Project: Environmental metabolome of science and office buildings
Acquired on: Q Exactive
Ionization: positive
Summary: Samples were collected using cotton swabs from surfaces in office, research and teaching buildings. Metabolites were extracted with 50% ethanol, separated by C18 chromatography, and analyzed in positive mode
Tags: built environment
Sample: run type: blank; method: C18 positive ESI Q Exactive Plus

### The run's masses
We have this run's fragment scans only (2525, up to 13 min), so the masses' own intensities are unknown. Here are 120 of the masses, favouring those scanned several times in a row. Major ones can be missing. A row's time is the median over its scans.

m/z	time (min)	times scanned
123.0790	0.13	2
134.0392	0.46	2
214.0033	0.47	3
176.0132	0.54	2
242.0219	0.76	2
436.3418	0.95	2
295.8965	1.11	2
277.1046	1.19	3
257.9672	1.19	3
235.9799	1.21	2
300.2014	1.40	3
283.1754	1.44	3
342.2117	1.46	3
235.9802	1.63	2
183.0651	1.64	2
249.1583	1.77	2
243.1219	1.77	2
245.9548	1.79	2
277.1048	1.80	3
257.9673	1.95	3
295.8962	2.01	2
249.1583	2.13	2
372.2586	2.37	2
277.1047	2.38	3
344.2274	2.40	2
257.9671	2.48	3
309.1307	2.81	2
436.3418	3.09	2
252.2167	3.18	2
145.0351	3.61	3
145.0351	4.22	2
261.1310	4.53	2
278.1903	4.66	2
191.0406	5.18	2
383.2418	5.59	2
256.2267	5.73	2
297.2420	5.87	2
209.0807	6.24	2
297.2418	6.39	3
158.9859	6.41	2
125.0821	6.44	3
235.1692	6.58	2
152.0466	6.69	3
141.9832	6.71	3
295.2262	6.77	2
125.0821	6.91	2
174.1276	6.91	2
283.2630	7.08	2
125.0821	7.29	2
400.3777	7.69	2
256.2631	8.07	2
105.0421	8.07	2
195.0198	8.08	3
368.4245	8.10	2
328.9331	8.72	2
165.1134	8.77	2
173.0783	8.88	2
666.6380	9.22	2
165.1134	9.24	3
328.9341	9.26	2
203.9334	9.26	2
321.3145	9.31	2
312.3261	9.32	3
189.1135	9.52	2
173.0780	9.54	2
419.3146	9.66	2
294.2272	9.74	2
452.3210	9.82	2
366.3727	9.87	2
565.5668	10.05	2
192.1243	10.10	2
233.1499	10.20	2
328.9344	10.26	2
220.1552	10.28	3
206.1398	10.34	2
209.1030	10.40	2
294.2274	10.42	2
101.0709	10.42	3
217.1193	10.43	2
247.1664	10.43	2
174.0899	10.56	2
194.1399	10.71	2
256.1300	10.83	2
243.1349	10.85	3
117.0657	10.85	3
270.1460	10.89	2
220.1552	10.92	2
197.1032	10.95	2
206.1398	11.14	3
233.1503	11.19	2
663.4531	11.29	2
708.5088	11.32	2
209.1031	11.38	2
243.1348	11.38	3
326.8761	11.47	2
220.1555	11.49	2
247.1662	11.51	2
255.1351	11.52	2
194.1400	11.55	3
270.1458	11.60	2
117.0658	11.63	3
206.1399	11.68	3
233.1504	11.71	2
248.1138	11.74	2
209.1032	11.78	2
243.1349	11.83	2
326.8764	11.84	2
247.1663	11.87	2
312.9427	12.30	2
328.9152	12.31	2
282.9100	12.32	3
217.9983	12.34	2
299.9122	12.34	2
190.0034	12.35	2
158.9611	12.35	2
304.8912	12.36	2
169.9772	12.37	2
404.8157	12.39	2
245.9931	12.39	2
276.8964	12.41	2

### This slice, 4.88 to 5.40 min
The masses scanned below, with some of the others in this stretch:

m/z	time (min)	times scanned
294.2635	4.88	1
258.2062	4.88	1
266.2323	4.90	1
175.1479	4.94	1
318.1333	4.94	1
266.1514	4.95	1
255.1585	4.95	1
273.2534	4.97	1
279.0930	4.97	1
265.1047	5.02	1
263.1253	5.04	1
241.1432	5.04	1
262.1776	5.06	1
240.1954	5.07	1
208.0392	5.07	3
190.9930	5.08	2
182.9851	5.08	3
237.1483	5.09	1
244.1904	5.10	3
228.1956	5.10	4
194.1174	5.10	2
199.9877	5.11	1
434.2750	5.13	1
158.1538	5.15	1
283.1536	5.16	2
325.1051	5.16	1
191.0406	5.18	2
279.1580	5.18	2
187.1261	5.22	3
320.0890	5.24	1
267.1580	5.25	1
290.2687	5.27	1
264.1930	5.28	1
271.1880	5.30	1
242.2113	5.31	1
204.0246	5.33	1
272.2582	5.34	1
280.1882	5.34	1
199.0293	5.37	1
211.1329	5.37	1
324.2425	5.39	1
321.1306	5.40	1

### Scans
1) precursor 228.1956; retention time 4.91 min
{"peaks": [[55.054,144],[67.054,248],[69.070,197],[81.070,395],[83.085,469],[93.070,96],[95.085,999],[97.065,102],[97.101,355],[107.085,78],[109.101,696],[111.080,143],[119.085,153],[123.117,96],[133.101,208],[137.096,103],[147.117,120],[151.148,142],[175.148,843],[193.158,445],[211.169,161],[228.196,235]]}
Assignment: The ion is C13H26NO2+. Likely class: Fatty Acyls.
Peak formulas, by exact mass:
55.054: C4H7+
67.054: C5H7+
69.070: C5H9+
81.070: C6H9+
83.085: C6H11+
93.070: C7H9+
95.085: C7H11+
97.065: C6H9O+
97.101: C7H13+
107.085: C8H11+
109.101: C8H13+
111.080: C7H11O+
119.085: C9H11+
123.117: C9H15+
133.101: C10H13+
147.117: C11H15+
151.148: C11H19+
175.148: C13H19+
193.158: C13H21O+
211.169: C13H23O2+
228.196: C13H26NO2+ (precursor)

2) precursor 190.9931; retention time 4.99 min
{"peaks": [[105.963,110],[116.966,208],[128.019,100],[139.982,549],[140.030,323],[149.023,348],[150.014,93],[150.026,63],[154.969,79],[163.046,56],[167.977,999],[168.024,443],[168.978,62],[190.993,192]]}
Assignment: Likely inorganic or metal-containing ion.

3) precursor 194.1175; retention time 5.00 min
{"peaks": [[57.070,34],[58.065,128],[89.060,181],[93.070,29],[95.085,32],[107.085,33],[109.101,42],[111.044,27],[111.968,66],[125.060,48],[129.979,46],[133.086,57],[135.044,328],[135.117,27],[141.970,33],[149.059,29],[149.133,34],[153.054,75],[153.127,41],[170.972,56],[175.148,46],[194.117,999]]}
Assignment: The ion is C11H16NO2+.
Possible structures for C11H16NO2 [M]+ (probability):
15% (4-carboxyphenyl)methyl-trimethylazanium, C[N+](C)(C)Cc1ccc(C(=O)O)cc1
85% other
Peak formulas, by exact mass:
57.070: C4H9+
58.065: C3H8N+
93.070: C7H9+
95.085: C7H11+
107.085: C8H11+
109.101: C8H13+
111.044: C6H7O2+
125.060: C7H9O2+
135.044: C8H7O2+
135.117: C10H15+
149.059: C9H9O2+
194.117: C11H16NO2+ (precursor)

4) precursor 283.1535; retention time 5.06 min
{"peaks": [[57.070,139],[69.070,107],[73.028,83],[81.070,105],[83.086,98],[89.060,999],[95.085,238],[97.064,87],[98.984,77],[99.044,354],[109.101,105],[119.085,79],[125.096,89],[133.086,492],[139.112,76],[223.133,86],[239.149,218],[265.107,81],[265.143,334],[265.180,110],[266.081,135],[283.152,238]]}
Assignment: Likely formula C15H22O5 ([M+H]+, ion C15H23O5+).
Peak formulas, by exact mass:
57.070: C4H9+
69.070: C5H9+
73.028: C3H5O2+
81.070: C6H9+
83.086: C6H11+
89.060: C4H9O2+
95.085: C7H11+
97.064: C6H9O+
99.044: C5H7O2+
109.101: C8H13+
119.085: C9H11+
125.096: C8H13O+
133.086: C6H13O3+
139.112: C9H15O+
223.133: C13H19O3+
265.143: C15H21O4+
283.152: C15H23O5+ (precursor)

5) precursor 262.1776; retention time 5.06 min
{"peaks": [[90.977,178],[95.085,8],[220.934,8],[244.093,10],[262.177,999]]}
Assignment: The ion is C14H25NNaO2+. Another ion of the same compound would help confirm this.

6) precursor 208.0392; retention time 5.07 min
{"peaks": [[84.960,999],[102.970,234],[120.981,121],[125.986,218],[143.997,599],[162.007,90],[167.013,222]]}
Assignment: Likely calcium adduct ion: CaC7H10N3O2+.

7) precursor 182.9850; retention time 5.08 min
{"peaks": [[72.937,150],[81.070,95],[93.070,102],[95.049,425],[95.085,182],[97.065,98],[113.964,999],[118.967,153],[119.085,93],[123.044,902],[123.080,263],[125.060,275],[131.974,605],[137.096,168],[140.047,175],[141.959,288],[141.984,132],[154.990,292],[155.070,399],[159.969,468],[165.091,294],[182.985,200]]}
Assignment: Likely iron adduct ion: FeC5H7N2O2+.

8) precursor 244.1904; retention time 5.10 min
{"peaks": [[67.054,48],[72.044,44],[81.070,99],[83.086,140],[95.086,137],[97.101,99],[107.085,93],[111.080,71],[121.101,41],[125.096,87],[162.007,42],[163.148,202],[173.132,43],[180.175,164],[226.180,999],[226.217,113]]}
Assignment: Likely formula C13H25NO3 ([M+H]+, ion C13H26NO3+).
Possible structures for C13H25NO3 [M+H]+ (probability):
21% 13-amino-13-oxotridecanoic acid, NC(=O)CCCCCCCCCCCC(=O)O (in silico)
79% other
Peak formulas, by exact mass:
67.054: C5H7+
72.044: C3H6NO+
81.070: C6H9+
83.086: C6H11+
95.086: C7H11+
97.101: C7H13+
107.085: C8H11+
111.080: C7H11O+
121.101: C9H13+
125.096: C8H13O+
163.148: C12H19+
173.132: C13H17+
180.175: C12H22N+
226.180: C13H24NO2+

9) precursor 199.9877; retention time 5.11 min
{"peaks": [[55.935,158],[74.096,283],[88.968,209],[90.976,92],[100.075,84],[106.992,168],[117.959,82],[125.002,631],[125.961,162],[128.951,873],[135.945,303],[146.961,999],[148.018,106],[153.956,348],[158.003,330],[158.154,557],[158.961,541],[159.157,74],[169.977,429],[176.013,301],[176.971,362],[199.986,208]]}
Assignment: Likely iron adduct ion: FeC5H8N2O3+.

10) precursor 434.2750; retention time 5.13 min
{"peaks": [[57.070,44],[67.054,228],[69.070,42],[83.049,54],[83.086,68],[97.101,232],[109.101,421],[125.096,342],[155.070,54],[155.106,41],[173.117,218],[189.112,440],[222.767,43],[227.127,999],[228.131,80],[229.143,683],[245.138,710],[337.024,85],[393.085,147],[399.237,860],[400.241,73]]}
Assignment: Likely formula C21H36O8 ([M+NH4]+, ion C21H40NO8+).
Peak formulas, by exact mass:
57.070: C4H9+
67.054: C5H7+
69.070: C5H9+
83.049: C5H7O+
83.086: C6H11+
97.101: C7H13+
109.101: C8H13+
125.096: C8H13O+
155.070: C8H11O3+
155.106: C9H15O2+
173.117: C9H17O3+
189.112: C9H17O4+
227.127: C12H19O4+
229.143: C12H21O4+
245.138: C12H21O5+
399.237: C21H35O7+

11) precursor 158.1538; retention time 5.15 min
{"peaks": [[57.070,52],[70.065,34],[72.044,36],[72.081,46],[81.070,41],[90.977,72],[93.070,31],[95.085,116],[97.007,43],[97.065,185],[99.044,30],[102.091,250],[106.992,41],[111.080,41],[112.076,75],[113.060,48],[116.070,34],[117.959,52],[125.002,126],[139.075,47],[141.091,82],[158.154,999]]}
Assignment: Likely formula C9H19NO ([M+H]+, ion C9H20NO+).

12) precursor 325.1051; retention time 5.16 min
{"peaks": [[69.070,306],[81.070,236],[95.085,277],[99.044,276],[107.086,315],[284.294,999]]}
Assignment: Small ions: 107.086 C8H11+, 99.044 C5H7O2+, 95.085 C7H11+, 81.070 C6H9+, 69.070 C5H9+.

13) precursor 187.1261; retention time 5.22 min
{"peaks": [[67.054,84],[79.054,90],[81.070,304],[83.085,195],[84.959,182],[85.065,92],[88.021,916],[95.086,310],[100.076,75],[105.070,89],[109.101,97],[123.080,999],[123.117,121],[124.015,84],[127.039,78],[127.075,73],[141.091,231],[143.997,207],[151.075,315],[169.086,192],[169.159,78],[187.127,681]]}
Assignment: Ion formula probably C9H19N2S+.

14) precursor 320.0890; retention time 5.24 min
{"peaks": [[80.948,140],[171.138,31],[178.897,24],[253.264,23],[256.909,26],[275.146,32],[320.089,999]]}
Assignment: Ion formula probably C17H15NNaO4+. Another ion of the same compound would help confirm this.

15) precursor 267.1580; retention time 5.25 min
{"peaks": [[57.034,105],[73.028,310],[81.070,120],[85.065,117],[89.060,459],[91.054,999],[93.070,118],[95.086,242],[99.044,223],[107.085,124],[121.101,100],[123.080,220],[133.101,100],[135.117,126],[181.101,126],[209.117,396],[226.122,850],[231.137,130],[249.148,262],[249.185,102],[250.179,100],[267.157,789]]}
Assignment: Precursor loses H2O to 249.148, 2 H2O to 231.137, C5H8O4 to 135.117, C6H10O4 to 121.101. Small ions: 135.117 C10H15+, 133.101 C10H13+, 123.080 C8H11O+, 121.101 C9H13+, 107.085 C8H11+, 99.044 C5H7O2+, 95.086 C7H11+, 93.070 C7H9+, 91.054 C7H7+, 89.060 C4H9O2+, 85.065 C5H9O+, 81.070 C6H9+, 73.028 C3H5O2+, 57.034 C3H5O+.

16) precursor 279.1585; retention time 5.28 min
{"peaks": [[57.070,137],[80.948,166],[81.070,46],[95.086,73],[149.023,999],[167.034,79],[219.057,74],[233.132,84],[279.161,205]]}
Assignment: Likely formula C16H22O4 ([M+H]+, ion C16H23O4+). Likely class: Benzene and substituted derivatives.
Possible structures for C16H22O4 [M+H]+ (probability):
13% Dibutyl phthalate, CCCCOC(=O)c1ccccc1C(=O)OCCCC
5% Diisobutyl phthalate, CC(C)COC(=O)c1ccccc1C(=O)OCC(C)C
4% O=C1CCC2(CC1)OOC1(O2)C2CC3CC(C2)CC1C3
3% MEHP, CCCCC(CC)COC(=O)c1ccccc1C(=O)O
75% other
Peak formulas, by exact mass:
57.070: C4H9+
81.070: C6H9+
95.086: C7H11+
149.023: C8H5O3+
167.034: C8H7O4+
279.161: C16H23O4+ (precursor)

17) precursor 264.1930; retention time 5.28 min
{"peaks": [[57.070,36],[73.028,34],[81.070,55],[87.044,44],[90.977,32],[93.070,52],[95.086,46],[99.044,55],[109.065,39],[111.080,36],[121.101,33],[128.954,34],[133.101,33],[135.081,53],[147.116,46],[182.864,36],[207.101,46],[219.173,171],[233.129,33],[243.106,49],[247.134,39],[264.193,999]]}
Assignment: The ion is C14H27NNaO2+. Another ion of the same compound would help confirm this.

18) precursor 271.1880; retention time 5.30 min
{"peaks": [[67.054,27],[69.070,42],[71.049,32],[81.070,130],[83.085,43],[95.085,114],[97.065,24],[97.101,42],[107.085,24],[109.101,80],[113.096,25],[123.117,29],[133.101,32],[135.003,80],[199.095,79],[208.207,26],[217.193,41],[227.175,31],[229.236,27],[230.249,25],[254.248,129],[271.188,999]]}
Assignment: Small ions: 71.049 C4H7O+, 69.070 C5H9+, 67.054 C5H7+.

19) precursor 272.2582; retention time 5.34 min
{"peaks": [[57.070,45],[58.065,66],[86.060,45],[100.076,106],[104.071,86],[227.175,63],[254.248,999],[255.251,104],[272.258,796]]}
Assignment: Likely formula C16H33NO2 ([M+H]+, ion C16H34NO2+).
Possible structures for C16H33NO2 [M+H]+ (probability):
11% CCCCCCCCCCCCN1CCOC(O)C1 (in silico)
89% other
Peak formulas, by exact mass:
57.070: C4H9+
58.065: C3H8N+
86.060: C4H8NO+
100.076: C5H10NO+
104.071: C4H10NO2+
254.248: C16H32NO+
272.258: C16H34NO2+ (precursor)

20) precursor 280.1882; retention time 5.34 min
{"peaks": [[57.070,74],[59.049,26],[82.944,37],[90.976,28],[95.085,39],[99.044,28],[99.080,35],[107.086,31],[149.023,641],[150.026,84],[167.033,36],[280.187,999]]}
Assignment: Small ions: 99.080 C6H11O+, 95.085 C7H11+, 57.070 C4H9+.

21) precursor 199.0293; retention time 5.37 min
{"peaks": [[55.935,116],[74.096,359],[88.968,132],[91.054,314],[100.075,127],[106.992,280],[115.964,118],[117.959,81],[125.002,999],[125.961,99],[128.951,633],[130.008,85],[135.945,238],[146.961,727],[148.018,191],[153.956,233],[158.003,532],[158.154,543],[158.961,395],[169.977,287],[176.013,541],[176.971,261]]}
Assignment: Likely iron adduct ion: FeC7H13NO2+.

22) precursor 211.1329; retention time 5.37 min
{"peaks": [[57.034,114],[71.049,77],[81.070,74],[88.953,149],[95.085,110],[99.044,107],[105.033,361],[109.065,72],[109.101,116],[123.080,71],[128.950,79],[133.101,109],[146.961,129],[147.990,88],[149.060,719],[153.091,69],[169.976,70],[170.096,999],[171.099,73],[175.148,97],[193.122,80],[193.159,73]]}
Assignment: Likely formula C12H18O3 ([M+H]+, ion C12H19O3+). A better scan would help confirm this.
Peak formulas, by exact mass:
57.034: C3H5O+
71.049: C4H7O+
81.070: C6H9+
95.085: C7H11+
99.044: C5H7O2+
105.033: C7H5O+
109.065: C7H9O+
109.101: C8H13+
123.080: C8H11O+
133.101: C10H13+
149.060: C9H9O2+
153.091: C9H13O2+
193.122: C12H17O2+

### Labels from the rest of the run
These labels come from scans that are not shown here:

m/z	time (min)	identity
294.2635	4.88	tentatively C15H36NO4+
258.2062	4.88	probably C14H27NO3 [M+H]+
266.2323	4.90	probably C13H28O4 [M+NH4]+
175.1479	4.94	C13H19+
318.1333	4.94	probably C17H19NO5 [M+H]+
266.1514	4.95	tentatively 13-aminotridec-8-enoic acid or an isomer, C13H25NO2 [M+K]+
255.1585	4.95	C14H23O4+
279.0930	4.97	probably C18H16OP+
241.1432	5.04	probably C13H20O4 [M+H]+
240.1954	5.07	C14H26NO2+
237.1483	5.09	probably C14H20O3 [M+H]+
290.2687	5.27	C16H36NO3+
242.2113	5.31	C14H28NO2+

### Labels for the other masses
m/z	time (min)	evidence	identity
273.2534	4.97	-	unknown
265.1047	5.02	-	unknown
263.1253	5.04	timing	probably [M+Na]+ of the molecule that gives 241.1432 (C13H20O4)
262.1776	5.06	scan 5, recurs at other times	probably C14H25NNaO2+ (perhaps background, or a peak's tail)
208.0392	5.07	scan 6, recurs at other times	probably a calcium adduct ion (perhaps background, or a peak's tail)
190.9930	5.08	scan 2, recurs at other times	probably an inorganic or metal-containing ion (perhaps background, or a peak's tail)
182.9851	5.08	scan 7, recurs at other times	probably an iron adduct ion (perhaps background, or a peak's tail)
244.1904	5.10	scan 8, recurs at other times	probably C13H25NO3 [M+H]+ (perhaps background, or a peak's tail)
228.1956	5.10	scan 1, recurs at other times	C13H26NO2+ (perhaps background, or a peak's tail)
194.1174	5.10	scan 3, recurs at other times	C11H16NO2+ (perhaps background, or a peak's tail)
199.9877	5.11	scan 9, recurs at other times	probably an iron adduct ion (perhaps background, or a peak's tail)
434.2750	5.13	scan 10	probably C21H36O8 [M+NH4]+
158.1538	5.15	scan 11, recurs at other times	probably C9H19NO [M+H]+ (perhaps background, or a peak's tail)
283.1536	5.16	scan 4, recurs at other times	probably C15H22O5 [M+H]+ (perhaps background, or a peak's tail)
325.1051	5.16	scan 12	unknown
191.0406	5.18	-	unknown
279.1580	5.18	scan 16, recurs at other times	probably C16H22O4 [M+H]+ (perhaps background, or a peak's tail)
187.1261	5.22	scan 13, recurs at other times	tentatively C9H19N2S+ (perhaps background, or a peak's tail)
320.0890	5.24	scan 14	tentatively C17H15NNaO4+
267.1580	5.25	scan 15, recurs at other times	unknown (perhaps background, or a peak's tail)
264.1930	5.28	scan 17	probably C14H27NNaO2+
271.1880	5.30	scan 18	unknown
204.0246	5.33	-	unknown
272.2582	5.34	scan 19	probably C16H33NO2 [M+H]+
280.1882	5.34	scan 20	unknown
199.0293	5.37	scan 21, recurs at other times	probably an iron adduct ion (perhaps background, or a peak's tail)
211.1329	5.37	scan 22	probably C12H18O3 [M+H]+
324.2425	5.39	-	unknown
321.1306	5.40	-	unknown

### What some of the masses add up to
- At 5.04 min, 2 masses probably come from one molecule, C13H20O4: 241.1432 [M+H]+ and 263.1253 [M+Na]+.